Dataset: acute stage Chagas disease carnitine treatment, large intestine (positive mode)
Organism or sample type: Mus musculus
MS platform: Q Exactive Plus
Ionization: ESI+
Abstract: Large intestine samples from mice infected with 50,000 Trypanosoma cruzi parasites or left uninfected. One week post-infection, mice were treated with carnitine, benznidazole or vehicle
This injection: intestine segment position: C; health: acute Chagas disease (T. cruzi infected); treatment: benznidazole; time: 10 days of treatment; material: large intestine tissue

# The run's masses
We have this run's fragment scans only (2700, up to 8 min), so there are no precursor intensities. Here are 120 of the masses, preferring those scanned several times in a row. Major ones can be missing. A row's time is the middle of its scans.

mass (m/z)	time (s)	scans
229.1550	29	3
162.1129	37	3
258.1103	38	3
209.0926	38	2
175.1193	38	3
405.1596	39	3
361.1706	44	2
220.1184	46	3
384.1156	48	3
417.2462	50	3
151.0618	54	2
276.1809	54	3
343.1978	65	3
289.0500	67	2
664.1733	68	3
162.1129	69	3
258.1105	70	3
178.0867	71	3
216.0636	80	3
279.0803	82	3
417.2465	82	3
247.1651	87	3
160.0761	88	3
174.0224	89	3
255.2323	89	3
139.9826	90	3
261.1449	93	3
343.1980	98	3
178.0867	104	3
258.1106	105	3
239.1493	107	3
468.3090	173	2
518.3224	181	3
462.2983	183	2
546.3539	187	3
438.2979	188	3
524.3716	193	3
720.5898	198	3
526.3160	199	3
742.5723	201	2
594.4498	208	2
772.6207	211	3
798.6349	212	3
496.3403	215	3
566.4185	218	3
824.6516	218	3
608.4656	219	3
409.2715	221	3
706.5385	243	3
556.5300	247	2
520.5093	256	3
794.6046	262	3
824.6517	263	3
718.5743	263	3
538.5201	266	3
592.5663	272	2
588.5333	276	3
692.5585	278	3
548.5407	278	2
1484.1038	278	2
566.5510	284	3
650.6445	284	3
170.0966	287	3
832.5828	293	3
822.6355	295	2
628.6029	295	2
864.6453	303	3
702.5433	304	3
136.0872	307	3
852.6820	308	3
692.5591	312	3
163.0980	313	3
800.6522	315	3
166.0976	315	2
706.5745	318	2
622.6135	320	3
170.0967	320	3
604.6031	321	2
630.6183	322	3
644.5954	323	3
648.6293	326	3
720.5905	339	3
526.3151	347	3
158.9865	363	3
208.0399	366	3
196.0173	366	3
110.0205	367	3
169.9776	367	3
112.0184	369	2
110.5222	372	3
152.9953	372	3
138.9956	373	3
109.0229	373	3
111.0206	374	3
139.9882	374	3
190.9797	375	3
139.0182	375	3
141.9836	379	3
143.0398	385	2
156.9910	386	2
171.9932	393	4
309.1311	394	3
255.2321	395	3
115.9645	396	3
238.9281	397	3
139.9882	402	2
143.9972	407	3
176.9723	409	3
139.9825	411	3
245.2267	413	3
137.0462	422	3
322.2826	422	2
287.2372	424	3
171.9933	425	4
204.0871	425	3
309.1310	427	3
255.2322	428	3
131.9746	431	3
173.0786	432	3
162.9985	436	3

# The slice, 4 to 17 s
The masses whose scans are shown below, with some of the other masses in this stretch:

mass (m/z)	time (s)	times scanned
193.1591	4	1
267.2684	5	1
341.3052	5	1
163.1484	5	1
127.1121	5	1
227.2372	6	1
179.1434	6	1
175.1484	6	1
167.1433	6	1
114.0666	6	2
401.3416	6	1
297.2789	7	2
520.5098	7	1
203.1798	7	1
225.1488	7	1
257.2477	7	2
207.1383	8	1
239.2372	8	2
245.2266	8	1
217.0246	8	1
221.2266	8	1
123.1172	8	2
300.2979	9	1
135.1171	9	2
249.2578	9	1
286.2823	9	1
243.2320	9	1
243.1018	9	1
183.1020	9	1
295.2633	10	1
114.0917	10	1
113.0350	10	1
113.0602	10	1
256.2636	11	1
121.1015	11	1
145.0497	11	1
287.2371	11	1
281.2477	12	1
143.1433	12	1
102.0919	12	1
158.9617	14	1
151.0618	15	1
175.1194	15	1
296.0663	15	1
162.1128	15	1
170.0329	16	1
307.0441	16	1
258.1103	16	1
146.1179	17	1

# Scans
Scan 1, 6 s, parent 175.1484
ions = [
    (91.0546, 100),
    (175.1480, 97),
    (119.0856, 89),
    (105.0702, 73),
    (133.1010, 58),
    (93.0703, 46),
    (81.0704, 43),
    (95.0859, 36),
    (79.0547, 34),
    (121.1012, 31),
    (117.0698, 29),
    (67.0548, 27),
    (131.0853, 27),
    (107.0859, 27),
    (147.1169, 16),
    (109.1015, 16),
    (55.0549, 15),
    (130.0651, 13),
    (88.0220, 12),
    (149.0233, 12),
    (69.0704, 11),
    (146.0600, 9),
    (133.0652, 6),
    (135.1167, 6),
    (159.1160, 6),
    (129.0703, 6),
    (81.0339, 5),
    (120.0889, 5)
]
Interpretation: The ion is C13H19+.
Peak formulas, by exact mass: 175.1480 = C13H19+ precursor | 147.1169 = C11H15+ loss of C2H4 | 135.1167 = C10H15+ loss of C3H4 | 133.1010 = C10H13+ loss of C3H6 | 131.0853 = C10H11+ loss of C3H8 | 121.1012 = C9H13+ loss of C4H6 | 119.0856 = C9H11+ loss of C4H8 | 117.0698 = C9H9+ loss of C4H10 | 109.1015 = C8H13+ loss of C5H6 | 107.0859 = C8H11+ loss of C5H8 | 105.0702 = C8H9+ loss of C5H10 | 95.0859 = C7H11+ loss of C6H8 | 93.0703 = C7H9+ loss of C6H10 | 91.0546 = C7H7+ loss of C6H12 | 81.0704 = C6H9+ loss of C7H10 | 79.0547 = C6H7+ loss of C7H12 | 69.0704 = C5H9+ | 67.0548 = C5H7+ | 55.0549 = C4H7+

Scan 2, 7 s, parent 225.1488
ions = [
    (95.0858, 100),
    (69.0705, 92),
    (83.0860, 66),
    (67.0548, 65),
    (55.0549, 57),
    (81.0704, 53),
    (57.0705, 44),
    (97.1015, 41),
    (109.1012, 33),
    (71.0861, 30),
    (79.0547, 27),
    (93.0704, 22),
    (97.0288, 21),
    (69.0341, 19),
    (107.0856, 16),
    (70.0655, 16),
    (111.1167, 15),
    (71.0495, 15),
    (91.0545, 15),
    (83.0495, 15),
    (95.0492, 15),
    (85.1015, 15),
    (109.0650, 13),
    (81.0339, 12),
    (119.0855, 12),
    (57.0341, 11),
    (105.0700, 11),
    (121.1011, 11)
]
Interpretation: Formula only (level 4): ion C13H21O3+; adduct uncertain.
Peak formulas, by exact mass: 121.1011 = C9H13+ | 119.0855 = C9H11+ | 111.1167 = C8H15+ | 109.1012 = C8H13+ | 109.0650 = C7H9O+ | 107.0856 = C8H11+ | 105.0700 = C8H9+ | 97.1015 = C7H13+ | 97.0288 = C5H5O2+ | 95.0858 = C7H11+ | 95.0492 = C6H7O+ | 93.0704 = C7H9+ | 91.0545 = C7H7+ | 85.1015 = C6H13+ | 83.0860 = C6H11+ | 83.0495 = C5H7O+ | 81.0704 = C6H9+ | 81.0339 = C5H5O+ | 79.0547 = C6H7+ | 71.0861 = C5H11+ | 71.0495 = C4H7O+ | 69.0705 = C5H9+ | 69.0341 = C4H5O+ | 67.0548 = C5H7+ | 57.0705 = C4H9+ | 57.0341 = C3H5O+ | 55.0549 = C4H7+

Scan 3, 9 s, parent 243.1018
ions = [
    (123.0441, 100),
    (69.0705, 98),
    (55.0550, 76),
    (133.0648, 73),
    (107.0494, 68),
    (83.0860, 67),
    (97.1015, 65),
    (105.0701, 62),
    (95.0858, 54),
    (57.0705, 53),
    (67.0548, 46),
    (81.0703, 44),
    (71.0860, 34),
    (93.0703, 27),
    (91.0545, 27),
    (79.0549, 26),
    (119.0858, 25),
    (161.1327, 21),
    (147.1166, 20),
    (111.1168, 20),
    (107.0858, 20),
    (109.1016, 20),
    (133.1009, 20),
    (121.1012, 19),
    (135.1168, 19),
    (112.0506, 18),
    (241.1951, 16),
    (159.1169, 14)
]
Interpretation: Level 4: C15H15O3+.
Peak formulas, by exact mass: 159.1169 = C12H15+ loss of C3O3 | 133.0648 = C9H9O+ | 123.0441 = C7H7O2+ | 119.0858 = C9H11+ | 107.0858 = C8H11+ | 107.0494 = C7H7O+ | 105.0701 = C8H9+ | 95.0858 = C7H11+ | 93.0703 = C7H9+ | 91.0545 = C7H7+ | 81.0703 = C6H9+ | 79.0549 = C6H7+ | 69.0705 = C5H9+ | 67.0548 = C5H7+ | 57.0705 = C4H9+ | 55.0550 = C4H7+

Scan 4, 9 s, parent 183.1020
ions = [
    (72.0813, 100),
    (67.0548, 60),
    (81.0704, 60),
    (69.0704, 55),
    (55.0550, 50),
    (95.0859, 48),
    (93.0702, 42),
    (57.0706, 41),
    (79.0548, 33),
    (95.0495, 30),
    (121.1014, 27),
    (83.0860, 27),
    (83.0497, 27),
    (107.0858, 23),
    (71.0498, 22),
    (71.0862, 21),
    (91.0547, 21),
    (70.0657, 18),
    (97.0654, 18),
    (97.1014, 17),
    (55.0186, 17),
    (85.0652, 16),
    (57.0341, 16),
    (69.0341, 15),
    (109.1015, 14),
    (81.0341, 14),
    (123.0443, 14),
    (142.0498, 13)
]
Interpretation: Precursor loses C2H2O3 to 109.1015, C3H2O3 to 97.1014. By mass alone: 123.0443 C7H7O2+, 121.1014 C9H13+, 109.1015 C8H13+, 107.0858 C8H11+, 97.1014 C7H13+, 97.0654 C6H9O+, 95.0859 C7H11+, 95.0495 C6H7O+, 93.0702 C7H9+, 91.0547 C7H7+, 85.0652 C5H9O+, 83.0860 C6H11+, 83.0497 C5H7O+, 81.0704 C6H9+, 81.0341 C5H5O+, 79.0548 C6H7+, 72.0813 C4H10N+, 71.0862 C5H11+, 71.0498 C4H7O+, 69.0704 C5H9+, 69.0341 C4H5O+, 67.0548 C5H7+, 57.0706 C4H9+, 57.0341 C3H5O+, 55.0550 C4H7+, 55.0186 C3H3O+. Commonly read as 91.0547 (benzyl or tropylium), though other structures fit.

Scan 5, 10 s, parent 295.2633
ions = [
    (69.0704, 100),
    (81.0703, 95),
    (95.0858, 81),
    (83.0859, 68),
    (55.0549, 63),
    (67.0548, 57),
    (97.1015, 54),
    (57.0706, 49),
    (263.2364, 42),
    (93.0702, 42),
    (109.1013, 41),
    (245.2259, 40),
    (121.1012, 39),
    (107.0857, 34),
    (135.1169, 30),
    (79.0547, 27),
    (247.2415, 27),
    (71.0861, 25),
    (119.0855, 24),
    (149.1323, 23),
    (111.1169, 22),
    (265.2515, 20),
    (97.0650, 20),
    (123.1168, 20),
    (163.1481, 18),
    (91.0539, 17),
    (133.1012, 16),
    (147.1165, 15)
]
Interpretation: A weak lead: FA 18:1;O methyl ester, C19H36O3, [M+H-H2O]+.
Peak formulas, by exact mass: 263.2364 = C18H31O+ loss of CH4O | 247.2415 = C18H31+ loss of CH4O2 | 245.2259 = C18H29+ | 163.1481 = C12H19+ | 149.1323 = C11H17+ | 147.1165 = C11H15+ | 135.1169 = C10H15+ | 133.1012 = C10H13+ | 123.1168 = C9H15+ | 121.1012 = C9H13+ | 119.0855 = C9H11+ | 111.1169 = C8H15+ | 109.1013 = C8H13+ | 107.0857 = C8H11+ | 97.1015 = C7H13+ | 97.0650 = C6H9O+ | 95.0858 = C7H11+ | 93.0702 = C7H9+ | 91.0539 = C7H7+ | 83.0859 = C6H11+ | 81.0703 = C6H9+ | 79.0547 = C6H7+ | 71.0861 = C5H11+ | 69.0704 = C5H9+ | 67.0548 = C5H7+ | 57.0706 = C4H9+ | 55.0549 = C4H7+

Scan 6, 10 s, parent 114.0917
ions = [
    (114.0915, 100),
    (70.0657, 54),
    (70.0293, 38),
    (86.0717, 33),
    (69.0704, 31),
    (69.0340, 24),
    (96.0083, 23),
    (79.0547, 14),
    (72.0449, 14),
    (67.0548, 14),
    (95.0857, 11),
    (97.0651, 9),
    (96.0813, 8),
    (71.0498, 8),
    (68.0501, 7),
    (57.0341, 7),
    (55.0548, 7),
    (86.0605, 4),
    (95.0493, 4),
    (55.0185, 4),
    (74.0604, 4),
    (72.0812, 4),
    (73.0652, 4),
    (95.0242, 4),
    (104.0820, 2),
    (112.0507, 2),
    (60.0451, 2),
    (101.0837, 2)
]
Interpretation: Likely formula C6H11NO ([M+H]+, ion C6H12NO+).
Peak formulas, by exact mass: 114.0915 = C6H12NO+ precursor | 97.0651 = C6H9O+ loss of NH3 | 96.0813 = C6H10N+ loss of H2O | 86.0605 = C4H8NO+ loss of C2H4 | 79.0547 = C6H7+ loss of H2O + NH3 | 74.0604 = C3H8NO+ loss of C3H4 | 73.0652 = C4H9O+ loss of C2H3N | 72.0812 = C4H10N+ loss of C2H2O | 72.0449 = C3H6NO+ loss of C3H6 | 71.0498 = C4H7O+ loss of C2H5N | 70.0657 = C4H8N+ loss of C2H4O | 70.0293 = C3H4NO+ loss of C3H8 | 69.0704 = C5H9+ loss of CH3NO | 69.0340 = C4H5O+ loss of C2H7N | 68.0501 = C4H6N+ loss of C2H6O | 67.0548 = C5H7+ loss of CH5NO | 57.0341 = C3H5O+ loss of C3H7N | 55.0548 = C4H7+ loss of C2H5NO | 55.0185 = C3H3O+ loss of C3H9N

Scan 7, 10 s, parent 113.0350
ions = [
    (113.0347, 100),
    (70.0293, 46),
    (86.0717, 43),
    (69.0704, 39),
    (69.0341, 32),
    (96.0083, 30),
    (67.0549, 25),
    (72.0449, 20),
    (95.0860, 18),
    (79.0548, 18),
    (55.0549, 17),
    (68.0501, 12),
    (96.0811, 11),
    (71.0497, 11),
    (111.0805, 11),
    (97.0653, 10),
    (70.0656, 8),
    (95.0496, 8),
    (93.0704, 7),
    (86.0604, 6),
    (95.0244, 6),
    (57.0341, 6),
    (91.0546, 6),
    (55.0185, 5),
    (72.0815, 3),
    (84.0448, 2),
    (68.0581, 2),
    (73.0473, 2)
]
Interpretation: Likely Uracil, O=c1cc[nH]c(=O)[nH]1 (C4H4N2O2, [M+H]+).

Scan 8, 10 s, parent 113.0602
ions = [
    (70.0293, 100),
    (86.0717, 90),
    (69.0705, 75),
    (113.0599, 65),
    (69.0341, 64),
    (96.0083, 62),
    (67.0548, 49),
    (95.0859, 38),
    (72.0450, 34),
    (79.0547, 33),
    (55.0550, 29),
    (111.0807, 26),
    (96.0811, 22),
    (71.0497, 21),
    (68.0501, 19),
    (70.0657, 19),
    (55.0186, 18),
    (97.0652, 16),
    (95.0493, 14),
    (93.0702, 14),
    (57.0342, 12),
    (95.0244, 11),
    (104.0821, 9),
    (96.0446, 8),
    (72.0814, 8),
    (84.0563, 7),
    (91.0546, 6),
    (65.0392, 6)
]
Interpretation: Precursor loses H2O to 95.0493, C2H2O to 71.0497, CO2 to 69.0705, CH2O2 to 67.0548. By mass alone: 97.0652 C6H9O+, 95.0493 C6H7O+, 79.0547 C6H7+, 72.0450 C3H6NO+, 71.0497 C4H7O+, 70.0293 C3H4NO+, 69.0705 C5H9+, 69.0341 C4H5O+, 68.0501 C4H6N+, 67.0548 C5H7+, 65.0392 C5H5+, 57.0342 C3H5O+, 55.0550 C4H7+, 55.0186 C3H3O+.

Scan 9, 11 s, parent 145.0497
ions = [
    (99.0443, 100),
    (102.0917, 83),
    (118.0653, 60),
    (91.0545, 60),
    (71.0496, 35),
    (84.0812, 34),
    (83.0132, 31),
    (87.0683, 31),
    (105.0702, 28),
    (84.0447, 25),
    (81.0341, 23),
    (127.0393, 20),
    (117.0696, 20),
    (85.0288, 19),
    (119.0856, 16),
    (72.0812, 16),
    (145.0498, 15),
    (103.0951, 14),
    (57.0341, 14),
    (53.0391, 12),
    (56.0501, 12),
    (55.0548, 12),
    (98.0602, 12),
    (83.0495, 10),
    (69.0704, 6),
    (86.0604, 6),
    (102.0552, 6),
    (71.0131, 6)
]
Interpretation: Precursor loses H2O to 127.0393, CH2O2 to 99.0443, CH2O2 + H2O to 81.0341, C2H2O3 to 71.0496. By mass alone: 127.0393 C6H7O3+, 99.0443 C5H7O2+, 91.0545 C7H7+, 85.0288 C4H5O2+, 84.0447 C4H6NO+, 83.0495 C5H7O+, 83.0132 C4H3O2+, 81.0341 C5H5O+, 71.0496 C4H7O+, 71.0131 C3H3O2+, 69.0704 C5H9+, 57.0341 C3H5O+, 55.0548 C4H7+, 53.0391 C4H5+. Commonly read as 91.0545 (benzyl or tropylium), 84.0447 (glutamate or glutamine fragment), though other structures fit.

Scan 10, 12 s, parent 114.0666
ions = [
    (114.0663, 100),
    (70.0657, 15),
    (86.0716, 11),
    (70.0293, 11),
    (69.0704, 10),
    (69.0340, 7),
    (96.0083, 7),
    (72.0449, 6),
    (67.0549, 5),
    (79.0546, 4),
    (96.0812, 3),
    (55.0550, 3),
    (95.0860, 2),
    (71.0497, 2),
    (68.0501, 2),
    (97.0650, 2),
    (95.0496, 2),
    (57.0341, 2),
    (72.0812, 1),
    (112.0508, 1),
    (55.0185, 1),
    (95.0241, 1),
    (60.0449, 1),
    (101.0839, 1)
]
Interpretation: Likely formula C4H7N3O ([M+H]+, ion C4H8N3O+).

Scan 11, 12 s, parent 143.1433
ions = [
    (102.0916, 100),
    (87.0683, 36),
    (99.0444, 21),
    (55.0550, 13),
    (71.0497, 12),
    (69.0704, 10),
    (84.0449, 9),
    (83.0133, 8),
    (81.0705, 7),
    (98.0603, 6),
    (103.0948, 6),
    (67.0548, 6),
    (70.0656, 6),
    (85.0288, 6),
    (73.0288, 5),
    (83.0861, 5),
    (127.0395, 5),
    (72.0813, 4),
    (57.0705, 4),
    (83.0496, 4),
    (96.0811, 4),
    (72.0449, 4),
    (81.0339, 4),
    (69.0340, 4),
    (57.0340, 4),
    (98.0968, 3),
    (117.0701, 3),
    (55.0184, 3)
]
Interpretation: Likely formula C9H18O ([M+H]+, ion C9H19O+). Some main peaks are unassigned, so the spectrum may be mixed.

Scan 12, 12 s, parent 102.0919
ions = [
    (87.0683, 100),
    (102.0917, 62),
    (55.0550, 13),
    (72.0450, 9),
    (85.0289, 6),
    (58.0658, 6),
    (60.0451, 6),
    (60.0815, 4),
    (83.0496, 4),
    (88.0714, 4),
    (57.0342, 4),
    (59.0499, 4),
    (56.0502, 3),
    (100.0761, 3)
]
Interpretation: Tentative composition C5H12NO+.
Peak formulas, by exact mass: 102.0917 = C5H12NO+ precursor | 72.0450 = C3H6NO+ loss of C2H6 | 60.0815 = C3H10N+ loss of C2H2O | 60.0451 = C2H6NO+ loss of C3H6 | 58.0658 = C3H8N+ loss of C2H4O | 55.0550 = C4H7+ loss of CH5NO

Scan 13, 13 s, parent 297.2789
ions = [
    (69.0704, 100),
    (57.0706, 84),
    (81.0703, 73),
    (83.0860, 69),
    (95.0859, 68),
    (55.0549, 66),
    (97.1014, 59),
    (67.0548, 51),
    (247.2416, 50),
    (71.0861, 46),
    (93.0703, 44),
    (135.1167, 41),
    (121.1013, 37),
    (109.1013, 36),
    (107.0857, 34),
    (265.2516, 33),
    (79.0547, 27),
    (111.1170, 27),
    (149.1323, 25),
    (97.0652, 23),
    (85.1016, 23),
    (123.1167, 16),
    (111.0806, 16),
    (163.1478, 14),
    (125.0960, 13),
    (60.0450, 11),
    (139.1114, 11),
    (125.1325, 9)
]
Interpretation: A weak lead: FA 18:1 methyl ester, C19H36O2, [M+H]+.
Peak formulas, by exact mass: 247.2416 = C18H31+ | 163.1478 = C12H19+ | 149.1323 = C11H17+ | 139.1114 = C9H15O+ | 135.1167 = C10H15+ | 125.1325 = C9H17+ | 125.0960 = C8H13O+ | 123.1167 = C9H15+ | 121.1013 = C9H13+ | 111.1170 = C8H15+ | 111.0806 = C7H11O+ | 109.1013 = C8H13+ | 107.0857 = C8H11+ | 97.1014 = C7H13+ | 97.0652 = C6H9O+ | 95.0859 = C7H11+ | 93.0703 = C7H9+ | 85.1016 = C6H13+ | 83.0860 = C6H11+ | 81.0703 = C6H9+ | 79.0547 = C6H7+ | 71.0861 = C5H11+ | 69.0704 = C5H9+ | 67.0548 = C5H7+ | 57.0706 = C4H9+ | 55.0549 = C4H7+

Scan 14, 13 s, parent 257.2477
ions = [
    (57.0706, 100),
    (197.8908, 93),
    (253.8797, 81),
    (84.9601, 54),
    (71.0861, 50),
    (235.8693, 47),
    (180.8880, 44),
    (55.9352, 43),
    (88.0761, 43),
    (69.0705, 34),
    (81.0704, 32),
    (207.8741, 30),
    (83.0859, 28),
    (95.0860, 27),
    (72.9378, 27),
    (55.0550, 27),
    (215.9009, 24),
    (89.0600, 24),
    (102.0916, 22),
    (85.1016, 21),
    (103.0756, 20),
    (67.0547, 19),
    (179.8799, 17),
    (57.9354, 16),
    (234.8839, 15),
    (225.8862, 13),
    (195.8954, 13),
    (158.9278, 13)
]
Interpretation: The ion is C16H33O2+.

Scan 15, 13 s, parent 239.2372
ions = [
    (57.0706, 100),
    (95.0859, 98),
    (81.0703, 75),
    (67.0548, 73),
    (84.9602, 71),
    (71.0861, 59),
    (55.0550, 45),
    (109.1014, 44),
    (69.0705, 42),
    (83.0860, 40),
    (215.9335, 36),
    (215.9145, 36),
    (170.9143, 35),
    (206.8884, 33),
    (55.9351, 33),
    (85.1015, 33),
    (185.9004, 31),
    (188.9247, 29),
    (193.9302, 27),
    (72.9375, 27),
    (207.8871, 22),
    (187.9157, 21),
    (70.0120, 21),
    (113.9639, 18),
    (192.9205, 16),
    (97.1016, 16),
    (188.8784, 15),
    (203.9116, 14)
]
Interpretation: By mass alone: 109.1014 C8H13+, 97.1016 C7H13+, 95.0859 C7H11+, 85.1015 C6H13+, 83.0860 C6H11+, 81.0703 C6H9+, 71.0861 C5H11+, 69.0705 C5H9+, 67.0548 C5H7+, 57.0706 C4H9+, 55.0550 C4H7+.

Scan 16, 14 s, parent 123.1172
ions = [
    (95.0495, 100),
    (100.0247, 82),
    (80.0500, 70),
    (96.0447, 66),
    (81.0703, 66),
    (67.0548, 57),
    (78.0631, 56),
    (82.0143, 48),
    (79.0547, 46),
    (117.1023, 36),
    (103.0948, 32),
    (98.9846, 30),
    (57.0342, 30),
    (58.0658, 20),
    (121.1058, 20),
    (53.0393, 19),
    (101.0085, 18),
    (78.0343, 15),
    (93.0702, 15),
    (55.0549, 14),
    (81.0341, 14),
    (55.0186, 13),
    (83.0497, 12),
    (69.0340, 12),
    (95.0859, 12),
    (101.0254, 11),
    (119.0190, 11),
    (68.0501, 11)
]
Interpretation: The ion is C9H15+. This scan alone may not settle the call. Some main peaks are unassigned, so the spectrum may be mixed.

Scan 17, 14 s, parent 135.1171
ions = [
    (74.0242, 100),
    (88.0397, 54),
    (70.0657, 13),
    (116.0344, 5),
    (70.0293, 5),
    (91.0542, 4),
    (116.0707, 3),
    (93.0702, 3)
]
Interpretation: No confident match or formula.

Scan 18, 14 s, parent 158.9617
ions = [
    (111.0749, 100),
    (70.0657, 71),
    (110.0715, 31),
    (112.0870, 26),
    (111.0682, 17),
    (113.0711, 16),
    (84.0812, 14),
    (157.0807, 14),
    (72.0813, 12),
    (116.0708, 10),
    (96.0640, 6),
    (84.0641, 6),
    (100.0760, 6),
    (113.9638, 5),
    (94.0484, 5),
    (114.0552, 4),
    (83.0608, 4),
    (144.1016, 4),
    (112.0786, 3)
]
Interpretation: No annotation.

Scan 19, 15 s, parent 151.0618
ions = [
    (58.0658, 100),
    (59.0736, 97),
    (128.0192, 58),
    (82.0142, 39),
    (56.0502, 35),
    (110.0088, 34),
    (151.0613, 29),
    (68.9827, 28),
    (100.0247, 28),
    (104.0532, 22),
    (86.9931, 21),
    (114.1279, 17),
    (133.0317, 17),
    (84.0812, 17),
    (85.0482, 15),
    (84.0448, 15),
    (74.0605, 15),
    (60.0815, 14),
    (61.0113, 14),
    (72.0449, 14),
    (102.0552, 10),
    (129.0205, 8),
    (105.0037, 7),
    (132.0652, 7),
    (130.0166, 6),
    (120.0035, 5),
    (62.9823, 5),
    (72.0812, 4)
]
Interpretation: Tentative composition C6H7N4O+. This scan alone may not settle the call. Some main peaks are unassigned, so the spectrum may be mixed.

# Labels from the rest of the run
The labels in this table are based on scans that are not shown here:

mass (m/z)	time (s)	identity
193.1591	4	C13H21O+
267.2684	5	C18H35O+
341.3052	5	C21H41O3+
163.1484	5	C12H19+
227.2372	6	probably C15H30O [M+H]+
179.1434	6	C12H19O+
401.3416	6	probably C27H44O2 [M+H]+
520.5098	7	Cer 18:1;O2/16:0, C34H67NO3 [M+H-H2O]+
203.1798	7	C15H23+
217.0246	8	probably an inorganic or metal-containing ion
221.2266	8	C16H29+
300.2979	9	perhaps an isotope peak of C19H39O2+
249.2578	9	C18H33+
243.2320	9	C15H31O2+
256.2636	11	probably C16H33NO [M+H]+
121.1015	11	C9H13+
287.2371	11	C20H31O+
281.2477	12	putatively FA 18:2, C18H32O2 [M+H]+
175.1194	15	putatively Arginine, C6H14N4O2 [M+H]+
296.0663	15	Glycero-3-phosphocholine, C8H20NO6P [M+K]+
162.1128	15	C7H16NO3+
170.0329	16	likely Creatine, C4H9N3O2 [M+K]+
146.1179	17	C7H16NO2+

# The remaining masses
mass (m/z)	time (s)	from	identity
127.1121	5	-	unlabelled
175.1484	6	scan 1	C13H19+
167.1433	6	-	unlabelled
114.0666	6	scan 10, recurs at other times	probably C4H7N3O [M+H]+ (perhaps background, or a peak's tail)
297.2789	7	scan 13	tentatively FA 18:1 methyl ester, C19H36O2 [M+H]+
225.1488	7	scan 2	C13H21O3+
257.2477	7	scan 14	probably C16H33O2+
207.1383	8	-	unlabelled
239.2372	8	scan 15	unlabelled
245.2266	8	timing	probably [M+H-2H2O]+ of the molecule that gives 281.2477 (putatively FA 18:2)
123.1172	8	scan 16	probably C9H15+ (the spectrum may be mixed)
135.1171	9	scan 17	unlabelled
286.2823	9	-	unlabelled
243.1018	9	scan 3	C15H15O3+
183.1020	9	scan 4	unlabelled
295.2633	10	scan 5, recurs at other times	tentatively FA 18:1;O methyl ester, C19H36O3 [M+H-H2O]+ (perhaps background, or a peak's tail)
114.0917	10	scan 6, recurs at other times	probably C6H11NO [M+H]+ (perhaps background, or a peak's tail)
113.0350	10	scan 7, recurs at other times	likely Uracil, C4H4N2O2 [M+H]+ (perhaps background, or a peak's tail)
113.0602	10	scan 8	unlabelled
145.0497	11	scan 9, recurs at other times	unlabelled (perhaps background, or a peak's tail)
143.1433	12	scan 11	probably C9H18O [M+H]+ (the spectrum may be mixed)
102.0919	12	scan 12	tentatively C5H12NO+
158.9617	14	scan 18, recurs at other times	unlabelled (perhaps background, or a peak's tail)
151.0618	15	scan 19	tentatively C6H7N4O+ (the spectrum may be mixed)
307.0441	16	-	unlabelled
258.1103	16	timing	probably [M+H]+ of the molecule that gives 296.0663 (Glycero-3-phosphocholine)

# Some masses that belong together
- At 12 s, 2 masses probably come from one molecule, putatively FA 18:2 (C18H32O2): 281.2477 [M+H]+ and 245.2266 [M+H-2H2O]+.
- At 15 s, 2 masses probably come from one molecule, Glycero-3-phosphocholine (C8H20NO6P): 296.0663 [M+K]+ and 258.1103 [M+H]+.